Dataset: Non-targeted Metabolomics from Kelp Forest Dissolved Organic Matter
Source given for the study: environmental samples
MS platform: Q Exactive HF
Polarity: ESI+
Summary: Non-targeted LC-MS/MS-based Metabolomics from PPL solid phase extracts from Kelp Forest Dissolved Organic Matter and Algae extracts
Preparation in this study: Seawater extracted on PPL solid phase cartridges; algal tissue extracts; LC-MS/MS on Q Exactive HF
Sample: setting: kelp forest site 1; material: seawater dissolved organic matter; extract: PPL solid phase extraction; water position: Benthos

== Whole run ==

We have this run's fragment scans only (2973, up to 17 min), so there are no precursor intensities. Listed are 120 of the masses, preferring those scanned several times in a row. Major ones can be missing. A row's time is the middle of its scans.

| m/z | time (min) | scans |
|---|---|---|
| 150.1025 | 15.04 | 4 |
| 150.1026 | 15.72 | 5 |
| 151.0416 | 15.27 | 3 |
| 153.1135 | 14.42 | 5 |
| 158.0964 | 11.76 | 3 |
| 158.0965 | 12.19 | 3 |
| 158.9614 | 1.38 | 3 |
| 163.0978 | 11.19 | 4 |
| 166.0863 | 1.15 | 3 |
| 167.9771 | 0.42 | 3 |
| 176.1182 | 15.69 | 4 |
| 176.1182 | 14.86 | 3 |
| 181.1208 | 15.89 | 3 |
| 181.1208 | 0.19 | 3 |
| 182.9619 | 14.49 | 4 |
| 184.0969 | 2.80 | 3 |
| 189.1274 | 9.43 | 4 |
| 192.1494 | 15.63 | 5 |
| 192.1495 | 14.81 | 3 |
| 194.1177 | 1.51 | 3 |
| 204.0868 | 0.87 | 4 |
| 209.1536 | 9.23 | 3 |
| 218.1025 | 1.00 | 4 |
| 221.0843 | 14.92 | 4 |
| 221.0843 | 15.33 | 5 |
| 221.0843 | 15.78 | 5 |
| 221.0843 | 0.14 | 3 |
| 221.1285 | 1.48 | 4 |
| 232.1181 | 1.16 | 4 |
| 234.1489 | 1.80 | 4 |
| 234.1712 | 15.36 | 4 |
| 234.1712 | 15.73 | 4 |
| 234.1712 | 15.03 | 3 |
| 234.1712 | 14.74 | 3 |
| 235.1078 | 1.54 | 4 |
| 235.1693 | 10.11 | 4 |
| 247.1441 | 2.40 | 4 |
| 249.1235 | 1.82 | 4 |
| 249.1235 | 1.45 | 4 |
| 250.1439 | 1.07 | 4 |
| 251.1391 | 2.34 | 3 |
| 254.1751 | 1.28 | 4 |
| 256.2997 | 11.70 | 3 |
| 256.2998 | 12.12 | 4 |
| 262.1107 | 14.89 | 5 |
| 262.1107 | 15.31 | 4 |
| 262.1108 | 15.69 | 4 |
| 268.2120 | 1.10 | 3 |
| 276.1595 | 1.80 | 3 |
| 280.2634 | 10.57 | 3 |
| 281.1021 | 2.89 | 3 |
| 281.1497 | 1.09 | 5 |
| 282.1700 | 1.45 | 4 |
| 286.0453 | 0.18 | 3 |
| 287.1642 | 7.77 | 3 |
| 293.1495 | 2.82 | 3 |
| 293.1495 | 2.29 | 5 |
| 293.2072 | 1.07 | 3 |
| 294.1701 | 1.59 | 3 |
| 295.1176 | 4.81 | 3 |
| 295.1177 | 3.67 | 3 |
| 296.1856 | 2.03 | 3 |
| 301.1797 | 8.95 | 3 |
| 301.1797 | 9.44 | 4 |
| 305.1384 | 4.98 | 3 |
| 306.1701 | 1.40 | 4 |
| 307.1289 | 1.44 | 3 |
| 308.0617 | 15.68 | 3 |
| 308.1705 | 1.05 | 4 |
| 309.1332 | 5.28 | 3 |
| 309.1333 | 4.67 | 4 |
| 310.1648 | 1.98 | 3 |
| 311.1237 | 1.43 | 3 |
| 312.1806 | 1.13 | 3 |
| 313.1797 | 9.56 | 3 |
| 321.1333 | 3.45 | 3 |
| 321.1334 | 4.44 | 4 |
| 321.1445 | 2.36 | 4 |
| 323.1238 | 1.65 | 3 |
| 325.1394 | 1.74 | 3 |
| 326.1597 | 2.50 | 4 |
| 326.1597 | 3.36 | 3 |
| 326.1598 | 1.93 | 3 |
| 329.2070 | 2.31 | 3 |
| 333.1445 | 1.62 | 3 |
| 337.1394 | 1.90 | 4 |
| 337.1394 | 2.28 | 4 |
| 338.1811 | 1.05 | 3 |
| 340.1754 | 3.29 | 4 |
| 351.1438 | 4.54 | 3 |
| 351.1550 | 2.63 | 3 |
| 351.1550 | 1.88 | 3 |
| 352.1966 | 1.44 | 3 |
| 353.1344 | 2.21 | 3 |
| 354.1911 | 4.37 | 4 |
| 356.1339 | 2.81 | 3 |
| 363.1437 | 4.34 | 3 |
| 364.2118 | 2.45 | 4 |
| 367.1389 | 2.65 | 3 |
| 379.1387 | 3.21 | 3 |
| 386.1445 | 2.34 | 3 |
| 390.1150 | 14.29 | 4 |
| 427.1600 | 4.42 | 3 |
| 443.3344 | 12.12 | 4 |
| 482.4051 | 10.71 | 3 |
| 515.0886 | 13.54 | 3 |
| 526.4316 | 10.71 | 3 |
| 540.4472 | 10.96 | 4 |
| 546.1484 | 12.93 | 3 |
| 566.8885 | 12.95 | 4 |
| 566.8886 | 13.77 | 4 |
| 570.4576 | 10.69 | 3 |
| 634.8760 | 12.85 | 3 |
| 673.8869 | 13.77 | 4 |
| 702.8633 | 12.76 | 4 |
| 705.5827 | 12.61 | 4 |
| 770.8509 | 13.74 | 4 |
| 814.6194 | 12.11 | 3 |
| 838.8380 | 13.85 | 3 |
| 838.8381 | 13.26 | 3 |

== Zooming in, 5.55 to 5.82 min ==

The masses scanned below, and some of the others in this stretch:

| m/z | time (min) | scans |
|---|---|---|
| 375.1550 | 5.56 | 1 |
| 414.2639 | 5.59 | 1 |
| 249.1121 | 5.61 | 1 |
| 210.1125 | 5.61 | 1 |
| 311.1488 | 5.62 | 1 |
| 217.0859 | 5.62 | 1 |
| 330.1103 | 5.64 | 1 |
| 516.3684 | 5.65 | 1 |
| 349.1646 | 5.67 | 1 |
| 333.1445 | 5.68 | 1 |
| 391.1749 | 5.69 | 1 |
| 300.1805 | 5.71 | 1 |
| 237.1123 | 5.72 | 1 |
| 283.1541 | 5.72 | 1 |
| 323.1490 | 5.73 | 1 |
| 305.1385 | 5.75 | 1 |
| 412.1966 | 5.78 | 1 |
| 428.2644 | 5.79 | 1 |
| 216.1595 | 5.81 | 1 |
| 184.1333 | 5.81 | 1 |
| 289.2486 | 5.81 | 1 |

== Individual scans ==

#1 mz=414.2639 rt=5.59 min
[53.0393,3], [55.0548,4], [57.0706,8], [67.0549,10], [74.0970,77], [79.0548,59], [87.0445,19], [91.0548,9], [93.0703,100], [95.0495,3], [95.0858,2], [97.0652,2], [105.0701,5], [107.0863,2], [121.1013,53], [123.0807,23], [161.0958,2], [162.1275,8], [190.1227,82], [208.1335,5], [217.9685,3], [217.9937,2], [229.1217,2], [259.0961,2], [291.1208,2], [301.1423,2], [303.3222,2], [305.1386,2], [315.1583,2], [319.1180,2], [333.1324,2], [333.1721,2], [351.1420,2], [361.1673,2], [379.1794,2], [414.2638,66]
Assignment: Best ion formula, uncertain: C25H36NO4+.
Fragment ions:
414.2638 = C25H36NO4+ precursor
208.1335 = C12H18NO2+
190.1227 = C12H16NO+
162.1275 = C11H16N+
123.0807 = C8H11O+
121.1013 = C9H13+
105.0701 = C8H9+
93.0703 = C7H9+
91.0548 = C7H7+
87.0445 = C4H7O2+
79.0548 = C6H7+
74.0970 = C4H12N+
67.0549 = C5H7+
57.0706 = C4H9+

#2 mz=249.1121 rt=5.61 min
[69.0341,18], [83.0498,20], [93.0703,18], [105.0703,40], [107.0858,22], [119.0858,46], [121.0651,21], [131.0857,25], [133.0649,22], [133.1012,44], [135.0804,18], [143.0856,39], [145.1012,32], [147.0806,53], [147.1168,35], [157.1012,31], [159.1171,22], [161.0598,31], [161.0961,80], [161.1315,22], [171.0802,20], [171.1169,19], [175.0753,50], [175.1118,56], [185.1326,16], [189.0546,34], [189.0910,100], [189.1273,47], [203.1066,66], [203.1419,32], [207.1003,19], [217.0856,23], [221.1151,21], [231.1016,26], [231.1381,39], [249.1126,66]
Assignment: Composition C14H17O4+; not identified further.
Fragment ions:
249.1126 = C14H17O4+ precursor
231.1016 = C14H15O3+ (H2O lost)
217.0856 = C13H13O3+ (CH4O lost)
203.1066 = C13H15O2+ (CH2O2 lost)
189.0910 = C12H13O2+ (C2H4O2 lost)
189.0546 = C11H9O3+ (C3H8O lost)
175.1118 = C12H15O+ (C2H2O3 lost)
175.0753 = C11H11O2+ (C3H6O2 lost)
171.1169 = C13H15+ (CH2O4 lost)
171.0802 = C12H11O+ (C2H6O3 lost)
161.0961 = C11H13O+ (C3H4O3 lost)
161.0598 = C10H9O2+ (C4H8O2 lost)
159.1171 = C12H15+ (C2H2O4 lost)
157.1012 = C12H13+ (C2H4O4 lost)
147.1168 = C11H15+
147.0806 = C10H11O+
145.1012 = C11H13+
143.0856 = C11H11+
135.0804 = C9H11O+
133.1012 = C10H13+
133.0649 = C9H9O+
131.0857 = C10H11+
121.0651 = C8H9O+
119.0858 = C9H11+
107.0858 = C8H11+
105.0703 = C8H9+
93.0703 = C7H9+
83.0498 = C5H7O+
69.0341 = C4H5O+

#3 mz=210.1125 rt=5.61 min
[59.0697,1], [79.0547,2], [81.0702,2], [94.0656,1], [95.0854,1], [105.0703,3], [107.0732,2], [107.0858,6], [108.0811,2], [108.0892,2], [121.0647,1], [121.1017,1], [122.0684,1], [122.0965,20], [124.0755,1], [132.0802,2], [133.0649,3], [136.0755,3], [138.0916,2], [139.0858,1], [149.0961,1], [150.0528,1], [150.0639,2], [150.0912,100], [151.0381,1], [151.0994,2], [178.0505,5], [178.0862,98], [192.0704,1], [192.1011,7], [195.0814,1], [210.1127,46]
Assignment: Composition C11H16NO3+; not identified further.
Fragment ions:
210.1127 = C11H16NO3+ precursor
178.0862 = C10H12NO2+ (CH4O lost)
150.0912 = C9H12NO+ (C2H4O2 lost)
122.0965 = C8H12N+ (C3H4O3 lost)
107.0858 = C8H11+

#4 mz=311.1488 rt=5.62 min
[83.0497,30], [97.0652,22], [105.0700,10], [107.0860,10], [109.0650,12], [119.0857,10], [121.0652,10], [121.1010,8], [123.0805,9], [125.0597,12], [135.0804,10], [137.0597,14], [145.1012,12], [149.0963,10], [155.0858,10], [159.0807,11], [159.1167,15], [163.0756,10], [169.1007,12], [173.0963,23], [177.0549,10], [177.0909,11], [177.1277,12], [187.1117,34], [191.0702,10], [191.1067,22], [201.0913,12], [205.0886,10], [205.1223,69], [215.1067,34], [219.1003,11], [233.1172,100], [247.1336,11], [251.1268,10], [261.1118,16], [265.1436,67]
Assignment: Ion C16H23O6+, likely [M+H]+ of C16H22O6; structure open.
Fragment ions:
265.1436 = C15H21O4+ (CH2O2 lost)
247.1336 = C15H19O3+ (CH2O2 + H2O lost)
233.1172 = C14H17O3+ (C2H6O3 lost)
215.1067 = C14H15O2+
205.1223 = C13H17O2+
201.0913 = C13H13O2+
191.1067 = C12H15O2+
191.0702 = C11H11O3+
187.1117 = C13H15O+
177.1277 = C12H17O+
177.0909 = C11H13O2+
177.0549 = C10H9O3+
173.0963 = C12H13O+
169.1007 = C13H13+
163.0756 = C10H11O2+
159.1167 = C12H15+
159.0807 = C11H11O+
155.0858 = C12H11+
149.0963 = C10H13O+
145.1012 = C11H13+
137.0597 = C8H9O2+
135.0804 = C9H11O+
125.0597 = C7H9O2+
123.0805 = C8H11O+
121.1010 = C9H13+
121.0652 = C8H9O+
119.0857 = C9H11+
109.0650 = C7H9O+
107.0860 = C8H11+
105.0700 = C8H9+
97.0652 = C6H9O+
83.0497 = C5H7O+

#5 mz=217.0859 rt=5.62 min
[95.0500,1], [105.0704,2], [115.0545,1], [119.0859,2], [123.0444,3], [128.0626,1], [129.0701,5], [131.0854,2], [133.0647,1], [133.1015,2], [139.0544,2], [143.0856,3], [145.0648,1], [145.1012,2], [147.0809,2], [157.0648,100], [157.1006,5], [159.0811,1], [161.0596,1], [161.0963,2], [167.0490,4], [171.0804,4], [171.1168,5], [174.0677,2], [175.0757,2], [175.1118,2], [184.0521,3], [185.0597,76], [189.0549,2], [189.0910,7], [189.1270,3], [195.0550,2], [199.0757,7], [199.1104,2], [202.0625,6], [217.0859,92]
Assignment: Composition C13H13O3+; not identified further.
Fragment ions:
217.0859 = C13H13O3+ precursor
199.0757 = C13H11O2+ (H2O lost)
189.0910 = C12H13O2+ (CO lost)
185.0597 = C12H9O2+ (CH4O lost)
157.0648 = C11H9O+ (C2H4O2 lost)
129.0701 = C10H9+ (C3H4O3 lost)

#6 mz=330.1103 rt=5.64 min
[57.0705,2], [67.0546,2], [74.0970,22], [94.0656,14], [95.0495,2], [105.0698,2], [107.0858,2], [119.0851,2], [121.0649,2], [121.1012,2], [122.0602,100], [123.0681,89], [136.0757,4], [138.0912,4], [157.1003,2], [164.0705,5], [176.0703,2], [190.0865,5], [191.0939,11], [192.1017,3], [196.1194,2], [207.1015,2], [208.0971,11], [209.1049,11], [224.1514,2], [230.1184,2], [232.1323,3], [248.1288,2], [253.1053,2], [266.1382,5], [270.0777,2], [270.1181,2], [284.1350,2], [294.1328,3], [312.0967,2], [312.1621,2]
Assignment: Formula C14H20NO6P ([M+H]+), rings plus double bonds: 6. No structure assigned.
Fragment ions:
209.1049 = C11H15NO3+•
208.0971 = C11H14NO3+
191.0939 = C11H13NO2+•
190.0865 = C11H12NO2+
164.0705 = C9H10NO2+
138.0912 = C8H12NO+
136.0757 = C8H10NO+
123.0681 = C7H9NO+•
122.0602 = C7H8NO+
94.0656 = C6H8N+
74.0970 = C4H12N+

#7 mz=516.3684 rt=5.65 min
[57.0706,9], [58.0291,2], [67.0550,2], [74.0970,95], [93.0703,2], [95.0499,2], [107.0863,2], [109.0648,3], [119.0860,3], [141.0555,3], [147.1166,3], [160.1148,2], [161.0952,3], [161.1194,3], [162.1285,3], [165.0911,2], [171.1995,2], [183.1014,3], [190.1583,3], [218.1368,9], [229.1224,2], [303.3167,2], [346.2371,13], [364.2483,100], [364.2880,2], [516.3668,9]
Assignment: Best ion formula, uncertain: C31H50NO5+.
Fragment ions:
516.3668 = C31H50NO5+ precursor
364.2483 = C21H34NO4+
74.0970 = C4H12N+
57.0706 = C4H9+

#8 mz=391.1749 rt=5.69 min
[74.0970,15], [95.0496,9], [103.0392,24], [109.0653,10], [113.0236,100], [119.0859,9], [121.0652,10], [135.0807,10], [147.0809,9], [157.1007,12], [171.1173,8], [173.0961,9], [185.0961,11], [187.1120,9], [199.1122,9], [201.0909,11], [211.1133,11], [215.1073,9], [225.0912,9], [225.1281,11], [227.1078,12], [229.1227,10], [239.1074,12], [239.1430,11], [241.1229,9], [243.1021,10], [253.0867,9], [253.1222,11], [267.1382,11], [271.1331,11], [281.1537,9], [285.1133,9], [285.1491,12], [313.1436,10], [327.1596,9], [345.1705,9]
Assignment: Ion C21H27O7+, likely [M+H]+ of C21H26O7; structure open.
Fragment ions:
345.1705 = C20H25O5+ (CH2O2 lost)
327.1596 = C20H23O4+ (CH2O2 + H2O lost)
313.1436 = C19H21O4+ (C2H6O3 lost)
285.1491 = C18H21O3+
285.1133 = C17H17O4+
281.1537 = C19H21O2+
271.1331 = C17H19O3+
267.1382 = C18H19O2+
253.1222 = C17H17O2+
243.1021 = C15H15O3+
241.1229 = C16H17O2+
239.1430 = C17H19O+
239.1074 = C16H15O2+
229.1227 = C15H17O2+
227.1078 = C15H15O2+
225.1281 = C16H17O+
225.0912 = C15H13O2+
215.1073 = C14H15O2+
211.1133 = C15H15O+
201.0909 = C13H13O2+
199.1122 = C14H15O+
187.1120 = C13H15O+
185.0961 = C13H13O+
173.0961 = C12H13O+
171.1173 = C13H15+
157.1007 = C12H13+
147.0809 = C10H11O+
135.0807 = C9H11O+
121.0652 = C8H9O+
119.0859 = C9H11+
113.0236 = C5H5O3+
109.0653 = C7H9O+
103.0392 = C4H7O3+
95.0496 = C6H7O+

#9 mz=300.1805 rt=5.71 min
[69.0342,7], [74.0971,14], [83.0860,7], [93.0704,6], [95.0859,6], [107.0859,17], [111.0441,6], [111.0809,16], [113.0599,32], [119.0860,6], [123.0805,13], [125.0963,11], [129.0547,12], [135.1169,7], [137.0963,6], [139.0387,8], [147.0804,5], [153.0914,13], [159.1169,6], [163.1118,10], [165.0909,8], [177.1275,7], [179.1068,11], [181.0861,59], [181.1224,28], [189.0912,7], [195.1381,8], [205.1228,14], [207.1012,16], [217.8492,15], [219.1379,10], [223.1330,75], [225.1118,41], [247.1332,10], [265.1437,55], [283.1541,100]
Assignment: Composition C15H26NO5+; not identified further.
Fragment ions:
283.1541 = C15H23O5+ (NH3 lost)
265.1437 = C15H21O4+ (H2O + NH3 lost)
247.1332 = C15H19O3+ (2 H2O + NH3 lost)
225.1118 = C12H17O4+ (C3H9NO lost)
223.1330 = C13H19O3+ (C2H7NO2 lost)
219.1379 = C14H19O2+
207.1012 = C12H15O3+
205.1228 = C13H17O2+
195.1381 = C12H19O2+
189.0912 = C12H13O2+
181.1224 = C11H17O2+
181.0861 = C10H13O3+
179.1068 = C11H15O2+
177.1275 = C12H17O+
165.0909 = C10H13O2+
163.1118 = C11H15O+
159.1169 = C12H15+
153.0914 = C9H13O2+
147.0804 = C10H11O+
139.0387 = C7H7O3+
137.0963 = C9H13O+
135.1169 = C10H15+
129.0547 = C6H9O3+
125.0963 = C8H13O+
123.0805 = C8H11O+
119.0860 = C9H11+
113.0599 = C6H9O2+
111.0809 = C7H11O+
111.0441 = C6H7O2+
107.0859 = C8H11+
95.0859 = C7H11+
93.0704 = C7H9+
83.0860 = C6H11+
69.0342 = C4H5O+

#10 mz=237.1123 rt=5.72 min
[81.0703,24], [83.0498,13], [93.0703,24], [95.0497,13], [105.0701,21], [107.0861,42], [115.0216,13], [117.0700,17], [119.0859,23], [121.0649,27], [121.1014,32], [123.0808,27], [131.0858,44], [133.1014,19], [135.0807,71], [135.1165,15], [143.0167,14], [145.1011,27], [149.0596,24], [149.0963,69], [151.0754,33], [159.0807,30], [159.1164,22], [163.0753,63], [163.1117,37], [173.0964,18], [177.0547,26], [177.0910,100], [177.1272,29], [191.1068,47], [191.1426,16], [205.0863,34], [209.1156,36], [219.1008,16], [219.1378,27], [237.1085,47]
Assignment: Level 3: related to the [M+H-H2O]+ ion of artemisinin, CC1CCC2C(C)C(=O)OC3OC4(C)CCC1C32OO4, with -C2H4 (-28.0313 Da). 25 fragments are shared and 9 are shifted. Ion formula C13H17O4+. Treat the relationship as a lead only.
Fragment ions:
191.1068 = C12H15O2+ (CH2O2 lost)
177.0910 = C11H13O2+ (C2H4O2 lost)
173.0964 = C12H13O+ (CH2O2 + H2O lost)
163.1117 = C11H15O+ (C2H2O3 lost)
163.0753 = C10H11O2+ (C3H6O2 lost)
159.1164 = C12H15+ (CH2O4 lost)
159.0807 = C11H11O+ (C2H6O3 lost)
151.0754 = C9H11O2+ (C4H6O2 lost)
149.0963 = C10H13O+ (C3H4O3 lost)
149.0596 = C9H9O2+ (C4H8O2 lost)
145.1011 = C11H13+ (C2H4O4 lost)
135.0807 = C9H11O+
133.1014 = C10H13+
131.0858 = C10H11+
123.0808 = C8H11O+
121.1014 = C9H13+
121.0649 = C8H9O+
119.0859 = C9H11+
117.0700 = C9H9+
107.0861 = C8H11+
105.0701 = C8H9+
95.0497 = C6H7O+
93.0703 = C7H9+
81.0703 = C6H9+

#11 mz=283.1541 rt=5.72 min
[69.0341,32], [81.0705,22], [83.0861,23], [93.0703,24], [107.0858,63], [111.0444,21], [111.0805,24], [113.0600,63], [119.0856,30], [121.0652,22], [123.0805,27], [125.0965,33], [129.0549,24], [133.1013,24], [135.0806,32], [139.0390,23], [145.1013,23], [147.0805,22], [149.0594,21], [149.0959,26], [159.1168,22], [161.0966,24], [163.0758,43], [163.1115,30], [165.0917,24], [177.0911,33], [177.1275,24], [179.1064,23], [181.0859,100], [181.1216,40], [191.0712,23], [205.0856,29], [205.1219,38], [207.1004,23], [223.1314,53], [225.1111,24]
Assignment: Ion C15H23O5+, likely [M+H]+ of C15H22O5; structure open.
Fragment ions:
205.0856 = C12H13O3+
181.0859 = C10H13O3+
179.1064 = C11H15O2+
177.1275 = C12H17O+
177.0911 = C11H13O2+
165.0917 = C10H13O2+
163.1115 = C11H15O+
163.0758 = C10H11O2+
161.0966 = C11H13O+
159.1168 = C12H15+
149.0959 = C10H13O+
149.0594 = C9H9O2+
147.0805 = C10H11O+
145.1013 = C11H13+
139.0390 = C7H7O3+
135.0806 = C9H11O+
133.1013 = C10H13+
129.0549 = C6H9O3+
125.0965 = C8H13O+
123.0805 = C8H11O+
121.0652 = C8H9O+
119.0856 = C9H11+
113.0600 = C6H9O2+
111.0805 = C7H11O+
111.0444 = C6H7O2+
107.0858 = C8H11+
93.0703 = C7H9+
83.0861 = C6H11+
81.0705 = C6H9+
69.0341 = C4H5O+

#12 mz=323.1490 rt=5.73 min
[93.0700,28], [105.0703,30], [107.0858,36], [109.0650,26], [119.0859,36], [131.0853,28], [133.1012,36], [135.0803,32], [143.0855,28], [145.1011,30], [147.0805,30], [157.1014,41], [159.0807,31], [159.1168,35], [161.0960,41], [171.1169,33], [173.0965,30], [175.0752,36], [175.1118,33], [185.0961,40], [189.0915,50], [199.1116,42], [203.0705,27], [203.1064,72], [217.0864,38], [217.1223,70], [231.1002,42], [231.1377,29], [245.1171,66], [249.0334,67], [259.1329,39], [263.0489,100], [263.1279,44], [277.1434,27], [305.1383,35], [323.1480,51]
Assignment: Ion C17H23O6+, likely [M+H]+ of C17H22O6; structure open.
Fragment ions:
323.1480 = C17H23O6+ precursor
305.1383 = C17H21O5+ (H2O lost)
277.1434 = C16H21O4+ (CH2O2 lost)
263.1279 = C15H19O4+ (C2H4O2 lost)
259.1329 = C16H19O3+ (CH2O2 + H2O lost)
245.1171 = C15H17O3+ (C2H6O3 lost)
231.1377 = C15H19O2+ (C2H4O4 lost)
217.1223 = C14H17O2+
217.0864 = C13H13O3+
203.1064 = C13H15O2+
203.0705 = C12H11O3+
199.1116 = C14H15O+
189.0915 = C12H13O2+
185.0961 = C13H13O+
175.1118 = C12H15O+
175.0752 = C11H11O2+
173.0965 = C12H13O+
171.1169 = C13H15+
161.0960 = C11H13O+
159.1168 = C12H15+
159.0807 = C11H11O+
157.1014 = C12H13+
147.0805 = C10H11O+
145.1011 = C11H13+
143.0855 = C11H11+
135.0803 = C9H11O+
133.1012 = C10H13+
131.0853 = C10H11+
119.0859 = C9H11+
109.0650 = C7H9O+
107.0858 = C8H11+
105.0703 = C8H9+
93.0700 = C7H9+

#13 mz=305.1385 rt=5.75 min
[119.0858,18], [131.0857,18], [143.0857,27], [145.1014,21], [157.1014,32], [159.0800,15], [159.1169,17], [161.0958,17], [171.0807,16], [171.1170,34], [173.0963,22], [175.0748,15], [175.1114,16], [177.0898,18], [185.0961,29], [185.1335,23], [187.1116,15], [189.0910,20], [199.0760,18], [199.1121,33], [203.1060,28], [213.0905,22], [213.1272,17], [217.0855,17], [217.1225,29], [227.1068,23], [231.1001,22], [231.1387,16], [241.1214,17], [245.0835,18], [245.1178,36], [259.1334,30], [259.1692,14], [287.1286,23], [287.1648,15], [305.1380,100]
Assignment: Elutes with scan 12, and together they fit one molecule, C17H22O6, as [M+H]+ there and [M+H-H2O]+ here. The ion is then C17H21O5+.
Fragment ions:
305.1380 = C17H21O5+ precursor
287.1286 = C17H19O4+ (H2O lost)
259.1334 = C16H19O3+ (CH2O2 lost)
245.1178 = C15H17O3+ (C2H4O2 lost)
231.1387 = C15H19O2+ (C2H2O3 lost)
227.1068 = C15H15O2+ (C2H6O3 lost)
217.1225 = C14H17O2+ (C3H4O3 lost)
217.0855 = C13H13O3+ (C4H8O2 lost)
213.1272 = C15H17O+ (C2H4O4 lost)
199.1121 = C14H15O+
199.0760 = C13H11O2+
189.0910 = C12H13O2+
187.1116 = C13H15O+
185.1335 = C14H17+
185.0961 = C13H13O+
175.1114 = C12H15O+
173.0963 = C12H13O+
171.1170 = C13H15+
171.0807 = C12H11O+
161.0958 = C11H13O+
159.1169 = C12H15+
159.0800 = C11H11O+
157.1014 = C12H13+
145.1014 = C11H13+
143.0857 = C11H11+
131.0857 = C10H11+
119.0858 = C9H11+

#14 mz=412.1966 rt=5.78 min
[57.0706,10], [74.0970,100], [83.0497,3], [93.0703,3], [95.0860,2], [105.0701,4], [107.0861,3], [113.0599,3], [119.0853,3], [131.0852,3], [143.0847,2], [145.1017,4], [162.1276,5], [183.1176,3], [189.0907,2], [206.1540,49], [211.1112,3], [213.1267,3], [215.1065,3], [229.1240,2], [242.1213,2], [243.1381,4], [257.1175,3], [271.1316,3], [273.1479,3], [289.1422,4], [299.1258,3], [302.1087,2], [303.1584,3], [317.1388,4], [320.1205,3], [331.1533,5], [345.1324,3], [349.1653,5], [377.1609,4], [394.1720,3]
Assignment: Best ion formula, uncertain: C20H30NO8+.
Fragment ions:
349.1653 = C19H25O6+ (CH5NO2 lost)
243.1381 = C16H19O2+
206.1540 = C13H20NO+
162.1276 = C11H16N+
105.0701 = C8H9+
57.0706 = C4H9+

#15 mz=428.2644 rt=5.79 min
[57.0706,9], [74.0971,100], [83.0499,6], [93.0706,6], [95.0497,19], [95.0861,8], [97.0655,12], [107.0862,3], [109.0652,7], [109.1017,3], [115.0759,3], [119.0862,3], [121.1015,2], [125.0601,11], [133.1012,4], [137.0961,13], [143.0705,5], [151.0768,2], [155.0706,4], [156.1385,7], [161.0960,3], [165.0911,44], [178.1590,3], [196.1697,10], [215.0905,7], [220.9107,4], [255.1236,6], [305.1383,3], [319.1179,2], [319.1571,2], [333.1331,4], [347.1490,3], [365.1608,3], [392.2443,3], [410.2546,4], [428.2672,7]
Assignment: Composition C22H38NO7+; not identified further.
Fragment ions:
428.2672 = C22H38NO7+ precursor
255.1236 = C13H19O5+
196.1697 = C12H22NO+
165.0911 = C10H13O2+
156.1385 = C9H18NO+
155.0706 = C8H11O3+
143.0705 = C7H11O3+
137.0961 = C9H13O+
125.0601 = C7H9O2+
109.0652 = C7H9O+
97.0655 = C6H9O+
95.0861 = C7H11+
95.0497 = C6H7O+
93.0706 = C7H9+
83.0499 = C5H7O+
74.0971 = C4H12N+
57.0706 = C4H9+

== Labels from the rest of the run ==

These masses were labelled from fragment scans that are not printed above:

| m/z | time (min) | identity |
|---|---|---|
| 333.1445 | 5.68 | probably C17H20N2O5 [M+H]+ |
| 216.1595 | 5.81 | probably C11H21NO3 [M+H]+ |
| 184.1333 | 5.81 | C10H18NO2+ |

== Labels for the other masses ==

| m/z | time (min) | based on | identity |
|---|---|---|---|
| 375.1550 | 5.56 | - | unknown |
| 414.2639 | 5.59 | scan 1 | tentatively C25H36NO4+ |
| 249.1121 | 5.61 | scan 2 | C14H17O4+ |
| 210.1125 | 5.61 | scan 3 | C11H16NO3+ |
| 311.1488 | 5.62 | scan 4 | probably C16H22O6 [M+H]+ |
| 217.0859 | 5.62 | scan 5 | C13H13O3+ |
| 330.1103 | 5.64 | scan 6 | probably C14H20NO6P [M+H]+ |
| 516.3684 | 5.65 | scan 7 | tentatively C31H50NO5+ |
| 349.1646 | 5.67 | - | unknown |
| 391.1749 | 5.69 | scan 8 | probably C21H26O7 [M+H]+ |
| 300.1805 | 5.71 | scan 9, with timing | probably [M+NH4]+ of the molecule that gives 283.1541 (C15H22O5) |
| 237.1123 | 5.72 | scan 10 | C13H17O4+ |
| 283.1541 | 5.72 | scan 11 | probably C15H22O5 [M+H]+ |
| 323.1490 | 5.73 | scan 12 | probably C17H22O6 [M+H]+ |
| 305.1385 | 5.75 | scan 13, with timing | probably [M+H-H2O]+ of the molecule that gives 323.1490 (C17H22O6) |
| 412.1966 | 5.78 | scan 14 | tentatively C20H30NO8+ |
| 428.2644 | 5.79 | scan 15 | C22H38NO7+ |
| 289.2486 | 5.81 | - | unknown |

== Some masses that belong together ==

- At 5.72 min, 2 masses probably come from one molecule, C15H22O5: 283.1541 [M+H]+ and 300.1805 [M+NH4]+.
- At 5.73 min, 2 masses probably come from one molecule, C17H22O6: 323.1490 [M+H]+ and 305.1385 [M+H-H2O]+.